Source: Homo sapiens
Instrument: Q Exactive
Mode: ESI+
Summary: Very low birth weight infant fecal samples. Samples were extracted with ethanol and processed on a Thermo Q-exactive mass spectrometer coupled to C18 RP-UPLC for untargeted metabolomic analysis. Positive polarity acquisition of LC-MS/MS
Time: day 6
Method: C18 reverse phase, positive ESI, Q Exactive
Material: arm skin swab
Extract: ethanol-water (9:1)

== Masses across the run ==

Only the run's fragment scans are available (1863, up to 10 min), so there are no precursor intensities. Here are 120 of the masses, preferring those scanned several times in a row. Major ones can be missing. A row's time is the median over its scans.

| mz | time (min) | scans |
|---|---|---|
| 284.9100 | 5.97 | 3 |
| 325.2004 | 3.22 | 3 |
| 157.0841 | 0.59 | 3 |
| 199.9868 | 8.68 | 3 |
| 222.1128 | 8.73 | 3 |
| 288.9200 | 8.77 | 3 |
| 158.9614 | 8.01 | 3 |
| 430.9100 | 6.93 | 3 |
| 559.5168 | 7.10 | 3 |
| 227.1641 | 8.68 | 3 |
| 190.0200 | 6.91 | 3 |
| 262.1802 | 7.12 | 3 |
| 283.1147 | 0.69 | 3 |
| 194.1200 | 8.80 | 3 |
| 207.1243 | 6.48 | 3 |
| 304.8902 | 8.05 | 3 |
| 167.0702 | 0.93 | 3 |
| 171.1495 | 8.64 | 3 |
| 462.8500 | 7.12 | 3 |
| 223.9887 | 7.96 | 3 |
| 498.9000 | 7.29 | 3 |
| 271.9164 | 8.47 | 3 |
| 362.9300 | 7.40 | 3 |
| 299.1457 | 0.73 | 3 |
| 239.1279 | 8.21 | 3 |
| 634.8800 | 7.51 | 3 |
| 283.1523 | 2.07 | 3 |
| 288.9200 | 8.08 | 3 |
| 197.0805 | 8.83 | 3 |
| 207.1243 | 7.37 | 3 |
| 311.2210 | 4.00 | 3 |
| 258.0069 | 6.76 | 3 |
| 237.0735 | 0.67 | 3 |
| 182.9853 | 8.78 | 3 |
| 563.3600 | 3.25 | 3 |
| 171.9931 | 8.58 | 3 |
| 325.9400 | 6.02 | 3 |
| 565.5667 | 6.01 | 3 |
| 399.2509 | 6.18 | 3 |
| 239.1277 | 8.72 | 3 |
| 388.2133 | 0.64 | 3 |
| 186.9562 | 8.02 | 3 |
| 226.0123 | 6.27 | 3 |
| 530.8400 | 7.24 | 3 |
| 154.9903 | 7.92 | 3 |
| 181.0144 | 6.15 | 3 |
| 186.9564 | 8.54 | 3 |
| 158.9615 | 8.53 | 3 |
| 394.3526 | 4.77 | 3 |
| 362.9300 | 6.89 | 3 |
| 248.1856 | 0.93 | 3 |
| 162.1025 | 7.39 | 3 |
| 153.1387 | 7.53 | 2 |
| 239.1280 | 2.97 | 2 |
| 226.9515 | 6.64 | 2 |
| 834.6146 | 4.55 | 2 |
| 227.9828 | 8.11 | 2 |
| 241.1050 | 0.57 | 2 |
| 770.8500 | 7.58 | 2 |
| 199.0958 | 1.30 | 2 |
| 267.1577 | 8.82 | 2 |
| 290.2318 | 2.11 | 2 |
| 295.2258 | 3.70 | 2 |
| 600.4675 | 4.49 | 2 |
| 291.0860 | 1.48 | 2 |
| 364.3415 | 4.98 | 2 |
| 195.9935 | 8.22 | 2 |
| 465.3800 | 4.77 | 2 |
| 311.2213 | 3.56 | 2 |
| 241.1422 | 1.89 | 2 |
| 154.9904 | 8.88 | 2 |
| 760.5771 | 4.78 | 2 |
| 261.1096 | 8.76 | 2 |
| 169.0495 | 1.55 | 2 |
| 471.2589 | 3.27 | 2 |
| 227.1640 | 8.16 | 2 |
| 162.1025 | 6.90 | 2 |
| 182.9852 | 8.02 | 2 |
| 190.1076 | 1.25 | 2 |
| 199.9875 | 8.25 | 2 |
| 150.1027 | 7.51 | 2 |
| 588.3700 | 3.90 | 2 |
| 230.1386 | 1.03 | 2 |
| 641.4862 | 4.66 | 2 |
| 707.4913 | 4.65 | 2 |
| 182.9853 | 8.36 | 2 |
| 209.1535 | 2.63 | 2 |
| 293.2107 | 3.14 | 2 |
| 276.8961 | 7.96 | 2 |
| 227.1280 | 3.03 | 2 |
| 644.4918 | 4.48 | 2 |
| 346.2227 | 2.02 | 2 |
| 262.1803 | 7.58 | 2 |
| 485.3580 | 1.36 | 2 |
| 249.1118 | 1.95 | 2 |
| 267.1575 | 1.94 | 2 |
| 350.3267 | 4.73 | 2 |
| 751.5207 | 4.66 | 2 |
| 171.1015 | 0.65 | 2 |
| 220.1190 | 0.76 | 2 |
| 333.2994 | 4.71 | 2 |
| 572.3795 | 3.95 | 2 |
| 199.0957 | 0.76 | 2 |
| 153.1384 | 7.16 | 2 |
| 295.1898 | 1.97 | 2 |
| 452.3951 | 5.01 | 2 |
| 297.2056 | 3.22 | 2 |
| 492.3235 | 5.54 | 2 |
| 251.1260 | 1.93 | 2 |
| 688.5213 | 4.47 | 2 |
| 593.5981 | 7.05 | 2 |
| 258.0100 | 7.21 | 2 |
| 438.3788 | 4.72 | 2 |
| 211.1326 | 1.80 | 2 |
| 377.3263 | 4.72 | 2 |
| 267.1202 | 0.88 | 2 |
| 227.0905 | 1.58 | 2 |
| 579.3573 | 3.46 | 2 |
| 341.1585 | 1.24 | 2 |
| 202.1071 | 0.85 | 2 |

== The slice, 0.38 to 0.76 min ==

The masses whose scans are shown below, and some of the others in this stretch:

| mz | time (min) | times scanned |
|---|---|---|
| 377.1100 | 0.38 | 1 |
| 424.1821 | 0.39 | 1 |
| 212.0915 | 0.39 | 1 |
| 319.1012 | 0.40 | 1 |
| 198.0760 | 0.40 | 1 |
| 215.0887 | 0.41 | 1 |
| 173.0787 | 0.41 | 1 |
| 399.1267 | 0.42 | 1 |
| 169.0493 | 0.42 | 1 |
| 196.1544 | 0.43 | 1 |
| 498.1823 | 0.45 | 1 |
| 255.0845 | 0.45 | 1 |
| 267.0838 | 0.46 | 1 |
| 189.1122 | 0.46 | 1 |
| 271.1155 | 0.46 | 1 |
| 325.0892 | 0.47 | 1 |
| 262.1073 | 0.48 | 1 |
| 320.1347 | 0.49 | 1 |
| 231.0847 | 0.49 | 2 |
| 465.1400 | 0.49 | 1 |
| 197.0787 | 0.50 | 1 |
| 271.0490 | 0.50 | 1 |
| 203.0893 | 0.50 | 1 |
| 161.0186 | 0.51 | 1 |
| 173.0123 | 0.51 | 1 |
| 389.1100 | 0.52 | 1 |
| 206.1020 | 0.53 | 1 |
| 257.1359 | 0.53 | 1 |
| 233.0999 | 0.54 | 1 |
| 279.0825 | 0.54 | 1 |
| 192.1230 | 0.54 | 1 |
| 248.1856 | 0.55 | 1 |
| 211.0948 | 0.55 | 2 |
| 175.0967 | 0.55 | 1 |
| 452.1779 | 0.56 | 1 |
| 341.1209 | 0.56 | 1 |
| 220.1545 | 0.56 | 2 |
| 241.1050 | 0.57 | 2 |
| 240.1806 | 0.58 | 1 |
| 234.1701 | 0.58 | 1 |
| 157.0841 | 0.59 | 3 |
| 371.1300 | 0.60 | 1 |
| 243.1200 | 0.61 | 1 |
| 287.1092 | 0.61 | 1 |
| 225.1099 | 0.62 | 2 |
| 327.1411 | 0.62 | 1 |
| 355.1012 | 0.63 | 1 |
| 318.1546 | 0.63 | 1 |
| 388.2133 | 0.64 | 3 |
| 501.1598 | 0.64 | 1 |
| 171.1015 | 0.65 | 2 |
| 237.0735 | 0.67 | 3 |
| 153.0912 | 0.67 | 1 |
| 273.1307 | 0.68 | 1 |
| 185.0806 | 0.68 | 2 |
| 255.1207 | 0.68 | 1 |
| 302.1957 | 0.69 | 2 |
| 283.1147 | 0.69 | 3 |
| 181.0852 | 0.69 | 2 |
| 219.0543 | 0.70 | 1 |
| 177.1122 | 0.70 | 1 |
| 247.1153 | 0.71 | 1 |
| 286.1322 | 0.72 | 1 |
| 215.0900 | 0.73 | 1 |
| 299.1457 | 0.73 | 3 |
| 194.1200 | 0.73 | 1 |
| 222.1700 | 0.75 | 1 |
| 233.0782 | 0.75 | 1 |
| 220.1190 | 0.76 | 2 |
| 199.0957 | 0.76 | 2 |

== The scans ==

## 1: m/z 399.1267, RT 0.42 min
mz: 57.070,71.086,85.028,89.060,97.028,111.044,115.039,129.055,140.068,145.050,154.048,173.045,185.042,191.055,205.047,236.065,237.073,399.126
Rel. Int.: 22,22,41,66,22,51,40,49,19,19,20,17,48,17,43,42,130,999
C16H24NaO10+; most likely C16H24O10 as [M+Na]+. No structure assigned.
Peak formulas, by exact mass:
  57.070: C4H9+
  71.086: C5H11+
  85.028: C4H5O2+
  89.060: C4H9O2+
  97.028: C5H5O2+
  111.044: C6H7O2+
  115.039: C5H7O3+
  129.055: C6H9O3+
  145.050: C6H9O4+
  173.045: C7H9O5+
  185.042: C6H10NaO5+
  191.055: C7H11O6+
  205.047: C9H10NaO4+
  236.065: C10H13NaO5+•
  237.073: C10H14NaO5+
  399.126: C16H24NaO10+ (precursor)

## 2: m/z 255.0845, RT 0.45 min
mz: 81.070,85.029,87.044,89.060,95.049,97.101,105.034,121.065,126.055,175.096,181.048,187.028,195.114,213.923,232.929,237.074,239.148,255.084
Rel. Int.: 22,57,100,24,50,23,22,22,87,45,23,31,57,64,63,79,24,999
Neutral losses: H2O to 237.074. Small ions: 97.101 C7H13+, 89.060 C4H9O2+, 87.044 C4H7O2+, 85.029 C4H5O2+, 81.070 C6H9+. Often a marker: 89.060 (polyethylene glycol unit); isomers are possible. No confident formula. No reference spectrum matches.

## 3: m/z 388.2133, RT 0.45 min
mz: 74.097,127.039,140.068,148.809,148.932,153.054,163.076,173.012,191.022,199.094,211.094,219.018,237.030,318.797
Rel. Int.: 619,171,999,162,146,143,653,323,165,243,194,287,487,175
Ion formula probably C22H30NO5+. This scan alone may not settle the call.

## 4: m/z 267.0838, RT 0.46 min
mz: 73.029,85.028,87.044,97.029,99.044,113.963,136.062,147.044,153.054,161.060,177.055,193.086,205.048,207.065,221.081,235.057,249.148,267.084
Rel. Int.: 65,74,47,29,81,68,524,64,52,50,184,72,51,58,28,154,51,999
Ion formula probably C11H16NaO6+. This scan alone may not settle the call.
Peak formulas, by exact mass:
  73.029: C3H5O2+
  85.028: C4H5O2+
  87.044: C4H7O2+
  97.029: C5H5O2+
  99.044: C5H7O2+
  147.044: C9H7O2+
  153.054: C8H9O3+
  161.060: C10H9O2+
  177.055: C10H9O3+
  193.086: C11H13O3+
  205.048: C9H10NaO4+
  207.065: C11H11O4+
  235.057: C10H12NaO5+
  267.084: C11H16NaO6+ (precursor)

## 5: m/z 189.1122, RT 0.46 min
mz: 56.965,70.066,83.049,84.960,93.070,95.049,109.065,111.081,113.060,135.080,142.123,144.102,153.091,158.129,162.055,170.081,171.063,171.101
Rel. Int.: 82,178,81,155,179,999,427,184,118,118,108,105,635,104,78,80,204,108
Neutral losses: H2O to 171.101, 2 H2O to 153.091, 3 H2O to 135.080. Small ions: 70.066 C4H8N+. Often a marker: 70.066 (proline immonium); isomers are possible. No confident formula. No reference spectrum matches.

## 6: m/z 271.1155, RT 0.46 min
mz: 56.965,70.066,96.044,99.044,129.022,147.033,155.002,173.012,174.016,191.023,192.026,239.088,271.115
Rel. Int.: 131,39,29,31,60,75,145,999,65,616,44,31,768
Ion formula probably C11H20NaO6+. This scan alone may not settle the call. Some main peaks are unassigned, so the spectrum may be mixed.

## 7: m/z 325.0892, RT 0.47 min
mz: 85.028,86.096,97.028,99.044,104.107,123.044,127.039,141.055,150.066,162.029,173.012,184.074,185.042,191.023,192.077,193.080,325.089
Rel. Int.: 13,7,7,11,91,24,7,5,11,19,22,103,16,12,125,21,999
Small ions: 104.107 C5H14NO+, 86.096 C5H12N+, 85.028 C4H5O2+. Often a marker: 104.107 (choline); isomers are possible. No confident formula. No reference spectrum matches.

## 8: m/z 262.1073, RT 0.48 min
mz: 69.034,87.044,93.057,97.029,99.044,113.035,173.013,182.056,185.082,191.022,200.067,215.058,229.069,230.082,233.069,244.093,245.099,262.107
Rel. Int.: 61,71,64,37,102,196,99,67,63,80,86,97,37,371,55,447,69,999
C14H16NO4+; most likely C14H15NO4 as [M+H]+. No structure assigned.

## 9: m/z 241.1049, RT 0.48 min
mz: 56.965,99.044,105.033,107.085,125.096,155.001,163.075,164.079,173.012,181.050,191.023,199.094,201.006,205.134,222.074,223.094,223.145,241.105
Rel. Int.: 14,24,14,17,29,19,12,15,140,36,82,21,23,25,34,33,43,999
Ion formula probably C10H18NaO5+. This ion alone may not settle the call.

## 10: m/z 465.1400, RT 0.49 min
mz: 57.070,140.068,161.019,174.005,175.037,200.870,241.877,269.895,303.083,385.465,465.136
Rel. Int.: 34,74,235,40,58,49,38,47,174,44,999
Ion formula probably C20H26NaO11+. This scan alone may not settle the call.

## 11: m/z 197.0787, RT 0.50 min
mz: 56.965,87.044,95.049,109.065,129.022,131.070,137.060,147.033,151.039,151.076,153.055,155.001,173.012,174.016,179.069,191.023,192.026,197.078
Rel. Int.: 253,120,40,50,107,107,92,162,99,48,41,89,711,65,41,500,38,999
Ion formula probably C8H14NaO4+. This scan alone may not settle the call. Some main peaks are unassigned, so the spectrum may be mixed.

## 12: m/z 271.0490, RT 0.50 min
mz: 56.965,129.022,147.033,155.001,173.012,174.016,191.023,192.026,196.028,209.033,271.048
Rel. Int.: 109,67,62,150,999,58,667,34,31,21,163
Likely metal adduct ion.

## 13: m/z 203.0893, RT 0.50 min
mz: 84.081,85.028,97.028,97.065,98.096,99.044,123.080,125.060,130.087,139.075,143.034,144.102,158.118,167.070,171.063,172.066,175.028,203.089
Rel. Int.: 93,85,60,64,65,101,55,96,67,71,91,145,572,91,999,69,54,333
C7H16NaO5+; most likely C7H16O5 as [M+Na]+. No structure assigned. This scan alone may not settle the call.
Peak formulas, by exact mass:
  85.028: C4H5O2+
  97.028: C5H5O2+
  97.065: C6H9O+
  99.044: C5H7O2+
  125.060: C7H9O2+
  171.063: C6H12NaO4+
  203.089: C7H16NaO5+ (precursor)
Structure candidates for C7H16O5 [M+Na]+, most likely first:
  COC(CC(O)C(O)CO)OC (in silico), p=0.07
  COC(OC)C(O)C(O)C(C)O (in silico), p=0.04
  not listed, p=0.89

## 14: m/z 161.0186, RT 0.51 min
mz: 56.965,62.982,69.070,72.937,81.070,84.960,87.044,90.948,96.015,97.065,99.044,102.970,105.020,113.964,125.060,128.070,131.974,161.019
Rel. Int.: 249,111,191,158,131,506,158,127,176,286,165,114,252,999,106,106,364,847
No confident formula. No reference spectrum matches.

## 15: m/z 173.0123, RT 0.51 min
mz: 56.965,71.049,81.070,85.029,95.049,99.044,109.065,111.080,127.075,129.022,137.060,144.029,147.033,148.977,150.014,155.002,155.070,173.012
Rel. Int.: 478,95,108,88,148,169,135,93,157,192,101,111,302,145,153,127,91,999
Probably not a sample metabolite as such: calcium adduct ion, CaC5H9O4+.

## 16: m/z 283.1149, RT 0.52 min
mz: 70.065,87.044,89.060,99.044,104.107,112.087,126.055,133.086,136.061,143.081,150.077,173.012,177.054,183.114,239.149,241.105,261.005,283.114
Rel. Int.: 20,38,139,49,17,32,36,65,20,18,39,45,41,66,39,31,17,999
Neutral losses: C2H2O to 241.105. Candidate ion formulas, none certain: C10H15N6O4+ 0.77. The first would be C10H14N6O4 as [M+H]+. Assuming C10H15N6O4+: peaks explained: 241.105 C8H13N6O3+, 150.077 C6H8N5+, 143.081 C6H11N2O2+, 133.086 C6H13O3+, 126.055 C6H8NO2+, 112.087 C5H10N3+, 99.044 C5H7O2+, 89.060 C4H9O2+, 87.044 C4H7O2+, 70.065 C4H8N+. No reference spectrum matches.

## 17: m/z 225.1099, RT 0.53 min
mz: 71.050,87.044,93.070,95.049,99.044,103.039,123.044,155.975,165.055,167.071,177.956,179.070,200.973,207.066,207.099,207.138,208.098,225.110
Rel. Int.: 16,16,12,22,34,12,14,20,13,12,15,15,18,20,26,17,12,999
C10H18NaO4+; most likely C10H18O4 as [M+Na]+. No structure assigned.
Peak formulas, by exact mass:
  71.050: C4H7O+
  87.044: C4H7O2+
  93.070: C7H9+
  95.049: C6H7O+
  99.044: C5H7O2+
  103.039: C4H7O3+
  123.044: C7H7O2+
  207.099: C10H16NaO3+
  225.110: C10H18NaO4+ (precursor)

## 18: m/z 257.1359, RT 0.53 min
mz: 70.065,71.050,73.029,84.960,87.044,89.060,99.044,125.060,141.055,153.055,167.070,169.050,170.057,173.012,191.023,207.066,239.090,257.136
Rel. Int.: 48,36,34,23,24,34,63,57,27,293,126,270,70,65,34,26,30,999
Small ions: 89.060 C4H9O2+, 87.044 C4H7O2+, 73.029 C3H5O2+, 71.050 C4H7O+, 70.065 C4H8N+. Often a marker: 70.065 (proline immonium); isomers are possible. No confident formula. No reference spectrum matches.

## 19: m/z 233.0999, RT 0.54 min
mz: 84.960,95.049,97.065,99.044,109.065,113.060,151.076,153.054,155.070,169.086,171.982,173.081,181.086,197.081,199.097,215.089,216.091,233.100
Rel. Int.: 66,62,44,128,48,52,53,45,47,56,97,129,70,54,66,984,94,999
Ion formula probably C8H18NaO6+.
Peak formulas, by exact mass:
  95.049: C6H7O+
  97.065: C6H9O+
  99.044: C5H7O2+
  109.065: C7H9O+
  113.060: C6H9O2+
  155.070: C8H11O3+
  173.081: C8H13O4+
  215.089: C8H16NaO5+
  233.100: C8H18NaO6+ (precursor)

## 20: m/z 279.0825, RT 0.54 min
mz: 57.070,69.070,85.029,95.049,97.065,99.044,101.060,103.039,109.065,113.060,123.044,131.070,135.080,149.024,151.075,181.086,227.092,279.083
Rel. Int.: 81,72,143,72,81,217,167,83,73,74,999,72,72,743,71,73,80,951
Ion formula probably C12H16NaO6+. This scan alone may not settle the call.
Peak formulas, by exact mass:
  57.070: C4H9+
  69.070: C5H9+
  85.029: C4H5O2+
  95.049: C6H7O+
  97.065: C6H9O+
  99.044: C5H7O2+
  101.060: C5H9O2+
  103.039: C4H7O3+
  109.065: C7H9O+
  113.060: C6H9O2+
  123.044: C7H7O2+
  131.070: C6H11O3+
  135.080: C9H11O+
  149.024: C8H5O3+
  151.075: C9H11O2+
  181.086: C10H13O3+
  227.092: C11H15O5+
  279.083: C12H16NaO6+ (precursor)
Structure candidates for C12H16O6 [M+Na]+, most likely first:
  phenylglucoside, OCC1OC(Oc2ccccc2)C(O)C(O)C1O, p=0.15
  not listed, p=0.85

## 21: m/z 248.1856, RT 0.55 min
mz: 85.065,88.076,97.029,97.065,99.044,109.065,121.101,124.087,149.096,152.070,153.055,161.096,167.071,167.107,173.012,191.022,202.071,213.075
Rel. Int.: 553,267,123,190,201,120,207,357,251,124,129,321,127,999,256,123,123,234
Ion formula probably C12H26NO4+.
Peak formulas, by exact mass:
  85.065: C5H9O+
  97.029: C5H5O2+
  97.065: C6H9O+
  99.044: C5H7O2+
  109.065: C7H9O+
  121.101: C9H13+
  149.096: C10H13O+
  167.107: C10H15O2+

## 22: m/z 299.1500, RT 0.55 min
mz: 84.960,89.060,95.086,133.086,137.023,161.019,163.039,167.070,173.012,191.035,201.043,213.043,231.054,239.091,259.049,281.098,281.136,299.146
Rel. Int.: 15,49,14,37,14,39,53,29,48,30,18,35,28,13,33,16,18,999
Small ions: 95.086 C7H11+, 89.060 C4H9O2+. Often a marker: 89.060 (polyethylene glycol unit); isomers are possible. No confident formula. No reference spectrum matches.

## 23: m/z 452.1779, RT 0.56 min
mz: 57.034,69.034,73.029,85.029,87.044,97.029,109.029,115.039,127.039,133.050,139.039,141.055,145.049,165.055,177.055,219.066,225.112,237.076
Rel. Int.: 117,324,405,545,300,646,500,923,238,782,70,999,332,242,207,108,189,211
Tentatively COc1cc(OC2OC(COC3OCC(O)(CO)C3O)C(O)C(O)C2O)ccc1O or a related isomer (C18H26O12, [M+NH4]+).
Peak formulas, by exact mass:
  57.034: C3H5O+
  69.034: C4H5O+
  73.029: C3H5O2+
  85.029: C4H5O2+
  87.044: C4H7O2+
  97.029: C5H5O2+
  109.029: C6H5O2+
  115.039: C5H7O3+
  127.039: C6H7O3+
  133.050: C5H9O4+
  139.039: C7H7O3+
  141.055: C7H9O3+
  145.049: C6H9O4+
  165.055: C9H9O3+
  177.055: C10H9O3+
  219.066: C12H11O4+
  225.112: C12H17O4+
  237.076: C12H13O5+
Structure candidates for C18H26O12 [M+NH4]+, most likely first:
  COc1cc(OC2OC(COC3OCC(O)(CO)C3O)C(O)C(O)C2O)ccc1O, p=0.32
  COc1cc(OC2OC(CO)C(O)C(O)C2OC2OCC(O)(CO)C2O)ccc1O, p=0.05
  not listed, p=0.63

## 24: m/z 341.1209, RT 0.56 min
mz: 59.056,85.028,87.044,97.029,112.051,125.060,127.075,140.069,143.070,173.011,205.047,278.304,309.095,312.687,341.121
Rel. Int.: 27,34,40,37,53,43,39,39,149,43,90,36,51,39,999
Neutral losses: CH4O to 309.095. Small ions: 125.060 C7H9O2+, 87.044 C4H7O2+, 85.028 C4H5O2+. No confident formula. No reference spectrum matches.

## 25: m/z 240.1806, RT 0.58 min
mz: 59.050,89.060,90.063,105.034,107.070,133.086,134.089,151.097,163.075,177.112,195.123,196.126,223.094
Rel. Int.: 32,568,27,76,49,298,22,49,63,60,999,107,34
Likely 3,6,9,12-Tetraoxatetradecan-1-ol, CCOCCOCCOCCOCCO (C10H22O5, [M+NH4]+).
Peak formulas, by exact mass:
  89.060: C4H9O2+
  107.070: C4H11O3+ (piece *OCCOCCO)
  151.097: C6H15O4+ (piece *OCCOCCOCCO)
  177.112: C8H17O4+
  195.123: C8H19O5+
Structure candidates for C10H22O5 [M+NH4]+, most likely first:
  3,6,9,12-Tetraoxatetradecan-1-ol, CCOCCOCCOCCOCCO, p=0.73
  not listed, p=0.27

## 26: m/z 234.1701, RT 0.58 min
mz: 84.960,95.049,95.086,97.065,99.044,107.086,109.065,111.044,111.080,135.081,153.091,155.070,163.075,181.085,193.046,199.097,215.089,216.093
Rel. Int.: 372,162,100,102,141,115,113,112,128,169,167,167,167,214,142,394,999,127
C11H24NO4+; most likely C11H20O4 as [M+NH4]+. No structure assigned.

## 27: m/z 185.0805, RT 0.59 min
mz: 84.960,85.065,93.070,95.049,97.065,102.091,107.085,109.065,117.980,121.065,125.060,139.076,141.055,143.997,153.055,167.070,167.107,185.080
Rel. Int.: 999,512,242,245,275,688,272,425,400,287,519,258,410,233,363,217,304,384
C9H13O4+; most likely C9H12O4 as [M+H]+. No structure assigned.
Peak formulas, by exact mass:
  85.065: C5H9O+
  93.070: C7H9+
  95.049: C6H7O+
  97.065: C6H9O+
  107.085: C8H11+
  109.065: C7H9O+
  121.065: C8H9O+
  125.060: C7H9O2+
  139.076: C8H11O2+
  141.055: C7H9O3+
  153.055: C8H9O3+
  167.070: C9H11O3+
  185.080: C9H13O4+ (precursor)

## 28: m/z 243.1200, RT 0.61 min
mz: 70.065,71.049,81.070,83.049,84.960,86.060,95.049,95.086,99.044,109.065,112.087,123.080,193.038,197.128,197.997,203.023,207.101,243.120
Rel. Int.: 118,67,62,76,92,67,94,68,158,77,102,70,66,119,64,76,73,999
Small ions: 86.060 C4H8NO+, 81.070 C6H9+, 71.049 C4H7O+, 70.065 C4H8N+. Often a marker: 70.065 (proline immonium); isomers are possible. No confident formula. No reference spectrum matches.

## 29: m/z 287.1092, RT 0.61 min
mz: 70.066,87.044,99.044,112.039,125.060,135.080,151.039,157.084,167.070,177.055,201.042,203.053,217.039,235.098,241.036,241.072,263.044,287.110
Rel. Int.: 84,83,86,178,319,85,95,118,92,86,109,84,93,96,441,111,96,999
Small ions: 87.044 C4H7O2+, 70.066 C4H8N+. Often a marker: 70.066 (proline immonium); isomers are possible. No confident formula. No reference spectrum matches.

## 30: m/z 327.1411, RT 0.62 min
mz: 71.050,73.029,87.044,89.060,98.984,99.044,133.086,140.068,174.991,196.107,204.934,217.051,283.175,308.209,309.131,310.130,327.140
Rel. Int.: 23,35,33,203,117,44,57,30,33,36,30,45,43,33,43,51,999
Neutral losses: H2O to 309.131. Candidate ion formulas, none certain: C14H24NaO7+ 0.61. The first would be C14H24O7 as [M+Na]+. Assuming C14H24NaO7+: assigned ions: 309.131 C14H22NaO6+, 133.086 C6H13O3+, 99.044 C5H7O2+, 89.060 C4H9O2+, 87.044 C4H7O2+, 73.029 C3H5O2+, 71.050 C4H7O+. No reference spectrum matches.

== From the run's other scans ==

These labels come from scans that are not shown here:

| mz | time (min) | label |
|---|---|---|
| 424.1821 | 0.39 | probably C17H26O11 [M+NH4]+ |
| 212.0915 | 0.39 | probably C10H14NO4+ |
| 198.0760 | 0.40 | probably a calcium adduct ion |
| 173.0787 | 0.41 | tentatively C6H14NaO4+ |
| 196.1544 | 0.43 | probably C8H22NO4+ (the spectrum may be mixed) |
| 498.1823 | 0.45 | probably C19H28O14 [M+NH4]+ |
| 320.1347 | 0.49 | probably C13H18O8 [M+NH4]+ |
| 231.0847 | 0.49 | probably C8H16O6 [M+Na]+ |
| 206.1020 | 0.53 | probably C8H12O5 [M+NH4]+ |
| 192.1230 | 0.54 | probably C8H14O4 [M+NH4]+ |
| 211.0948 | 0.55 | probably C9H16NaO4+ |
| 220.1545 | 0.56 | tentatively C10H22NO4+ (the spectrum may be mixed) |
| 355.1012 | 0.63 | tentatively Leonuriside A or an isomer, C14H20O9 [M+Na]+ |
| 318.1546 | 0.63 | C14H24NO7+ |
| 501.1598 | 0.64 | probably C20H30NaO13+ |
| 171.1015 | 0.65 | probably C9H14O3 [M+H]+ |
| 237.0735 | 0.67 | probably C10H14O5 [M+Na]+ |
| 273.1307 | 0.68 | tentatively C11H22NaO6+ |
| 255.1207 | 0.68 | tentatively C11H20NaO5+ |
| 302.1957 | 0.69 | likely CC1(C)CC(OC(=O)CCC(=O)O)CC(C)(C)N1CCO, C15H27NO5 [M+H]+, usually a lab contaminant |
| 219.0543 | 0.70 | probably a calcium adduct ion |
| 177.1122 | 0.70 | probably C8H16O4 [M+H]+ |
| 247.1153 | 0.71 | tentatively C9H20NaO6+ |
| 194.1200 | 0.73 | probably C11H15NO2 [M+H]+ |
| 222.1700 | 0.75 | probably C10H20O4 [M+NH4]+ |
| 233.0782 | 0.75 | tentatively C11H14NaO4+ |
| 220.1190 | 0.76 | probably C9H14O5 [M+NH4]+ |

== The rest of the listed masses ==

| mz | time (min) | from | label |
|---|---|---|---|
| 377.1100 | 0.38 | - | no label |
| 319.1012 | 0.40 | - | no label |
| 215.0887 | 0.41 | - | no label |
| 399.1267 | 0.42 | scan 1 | probably C16H24O10 [M+Na]+ |
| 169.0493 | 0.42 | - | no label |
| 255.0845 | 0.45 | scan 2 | no label |
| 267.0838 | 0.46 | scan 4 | tentatively C11H16NaO6+ |
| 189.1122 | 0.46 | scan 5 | no label |
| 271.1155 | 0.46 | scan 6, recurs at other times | tentatively C11H20NaO6+ (the spectrum may be mixed) (perhaps background, or a peak's tail) |
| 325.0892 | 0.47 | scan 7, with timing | probably [M+Na]+ of the molecule that gives 320.1347 (C13H18O8) |
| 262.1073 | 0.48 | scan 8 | probably C14H15NO4 [M+H]+ |
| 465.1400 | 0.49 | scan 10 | tentatively C20H26NaO11+ |
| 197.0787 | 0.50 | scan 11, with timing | probably [M+Na]+ of the molecule that gives 192.1230 (C8H14O4) |
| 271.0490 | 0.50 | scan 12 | probably a metal adduct ion |
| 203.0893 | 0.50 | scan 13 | probably C7H16O5 [M+Na]+ |
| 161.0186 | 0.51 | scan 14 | no label |
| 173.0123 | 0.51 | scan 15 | probably a calcium adduct ion |
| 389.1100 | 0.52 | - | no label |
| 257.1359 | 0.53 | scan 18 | no label |
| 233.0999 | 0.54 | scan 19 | tentatively C8H18NaO6+ |
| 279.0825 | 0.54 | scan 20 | tentatively C12H16NaO6+ |
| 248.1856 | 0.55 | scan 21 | tentatively C12H26NO4+ |
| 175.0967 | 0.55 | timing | probably [M+H]+ of the molecule that gives 192.1230 (C8H14O4) |
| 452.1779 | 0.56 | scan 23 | tentatively COc1cc(OC2OC(COC3OCC(O)(CO)C3O)C(O)C(O)C2O)ccc1O or an isomer, C18H26O12 [M+NH4]+ |
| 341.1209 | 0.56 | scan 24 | no label |
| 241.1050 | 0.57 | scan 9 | tentatively C10H18NaO5+ |
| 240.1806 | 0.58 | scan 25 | likely 3,6,9,12-Tetraoxatetradecan-1-ol, C10H22O5 [M+NH4]+, usually a lab contaminant |
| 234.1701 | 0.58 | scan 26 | probably C11H20O4 [M+NH4]+ |
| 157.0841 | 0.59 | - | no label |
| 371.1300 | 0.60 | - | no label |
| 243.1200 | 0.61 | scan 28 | no label |
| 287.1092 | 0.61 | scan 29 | no label |
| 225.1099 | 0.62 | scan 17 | probably C10H18O4 [M+Na]+ |
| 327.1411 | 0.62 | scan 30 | no label |
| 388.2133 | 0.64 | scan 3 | tentatively C22H30NO5+ |
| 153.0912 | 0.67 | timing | probably [M+H-H2O]+ of the molecule that gives 171.1015 (C9H14O3) |
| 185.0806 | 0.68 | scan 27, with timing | probably [M+H-H2O]+ of the molecule that gives 220.1190 (C9H14O5) |
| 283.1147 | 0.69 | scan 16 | no label |
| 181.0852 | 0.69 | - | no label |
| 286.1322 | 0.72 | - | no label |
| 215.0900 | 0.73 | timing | probably [M+H]+ of the molecule that gives 237.0735 (C10H14O5) |
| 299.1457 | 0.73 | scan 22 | no label |
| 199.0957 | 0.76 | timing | probably [M+Na]+ of the molecule that gives 177.1122 (C8H16O4) |

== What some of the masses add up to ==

- At 0.49 min, 2 masses probably come from one molecule, C13H18O8: 320.1347 [M+NH4]+ and 325.0892 [M+Na]+.
- At 0.54 min, 3 masses probably come from one molecule, C8H14O4: 192.1230 [M+NH4]+, 175.0967 [M+H]+ and 197.0787 [M+Na]+.
- At 0.65 min, 2 masses probably come from one molecule, C9H14O3: 171.1015 [M+H]+ and 153.0912 [M+H-H2O]+.
- At 0.67 min, 2 masses probably come from one molecule, C10H14O5: 237.0735 [M+Na]+ and 215.0900 [M+H]+.
- At 0.70 min, 2 masses probably come from one molecule, C8H16O4: 177.1122 [M+H]+ and 199.0957 [M+Na]+.
- At 0.76 min, 2 masses probably come from one molecule, C9H14O5: 220.1190 [M+NH4]+ and 185.0806 [M+H-H2O]+.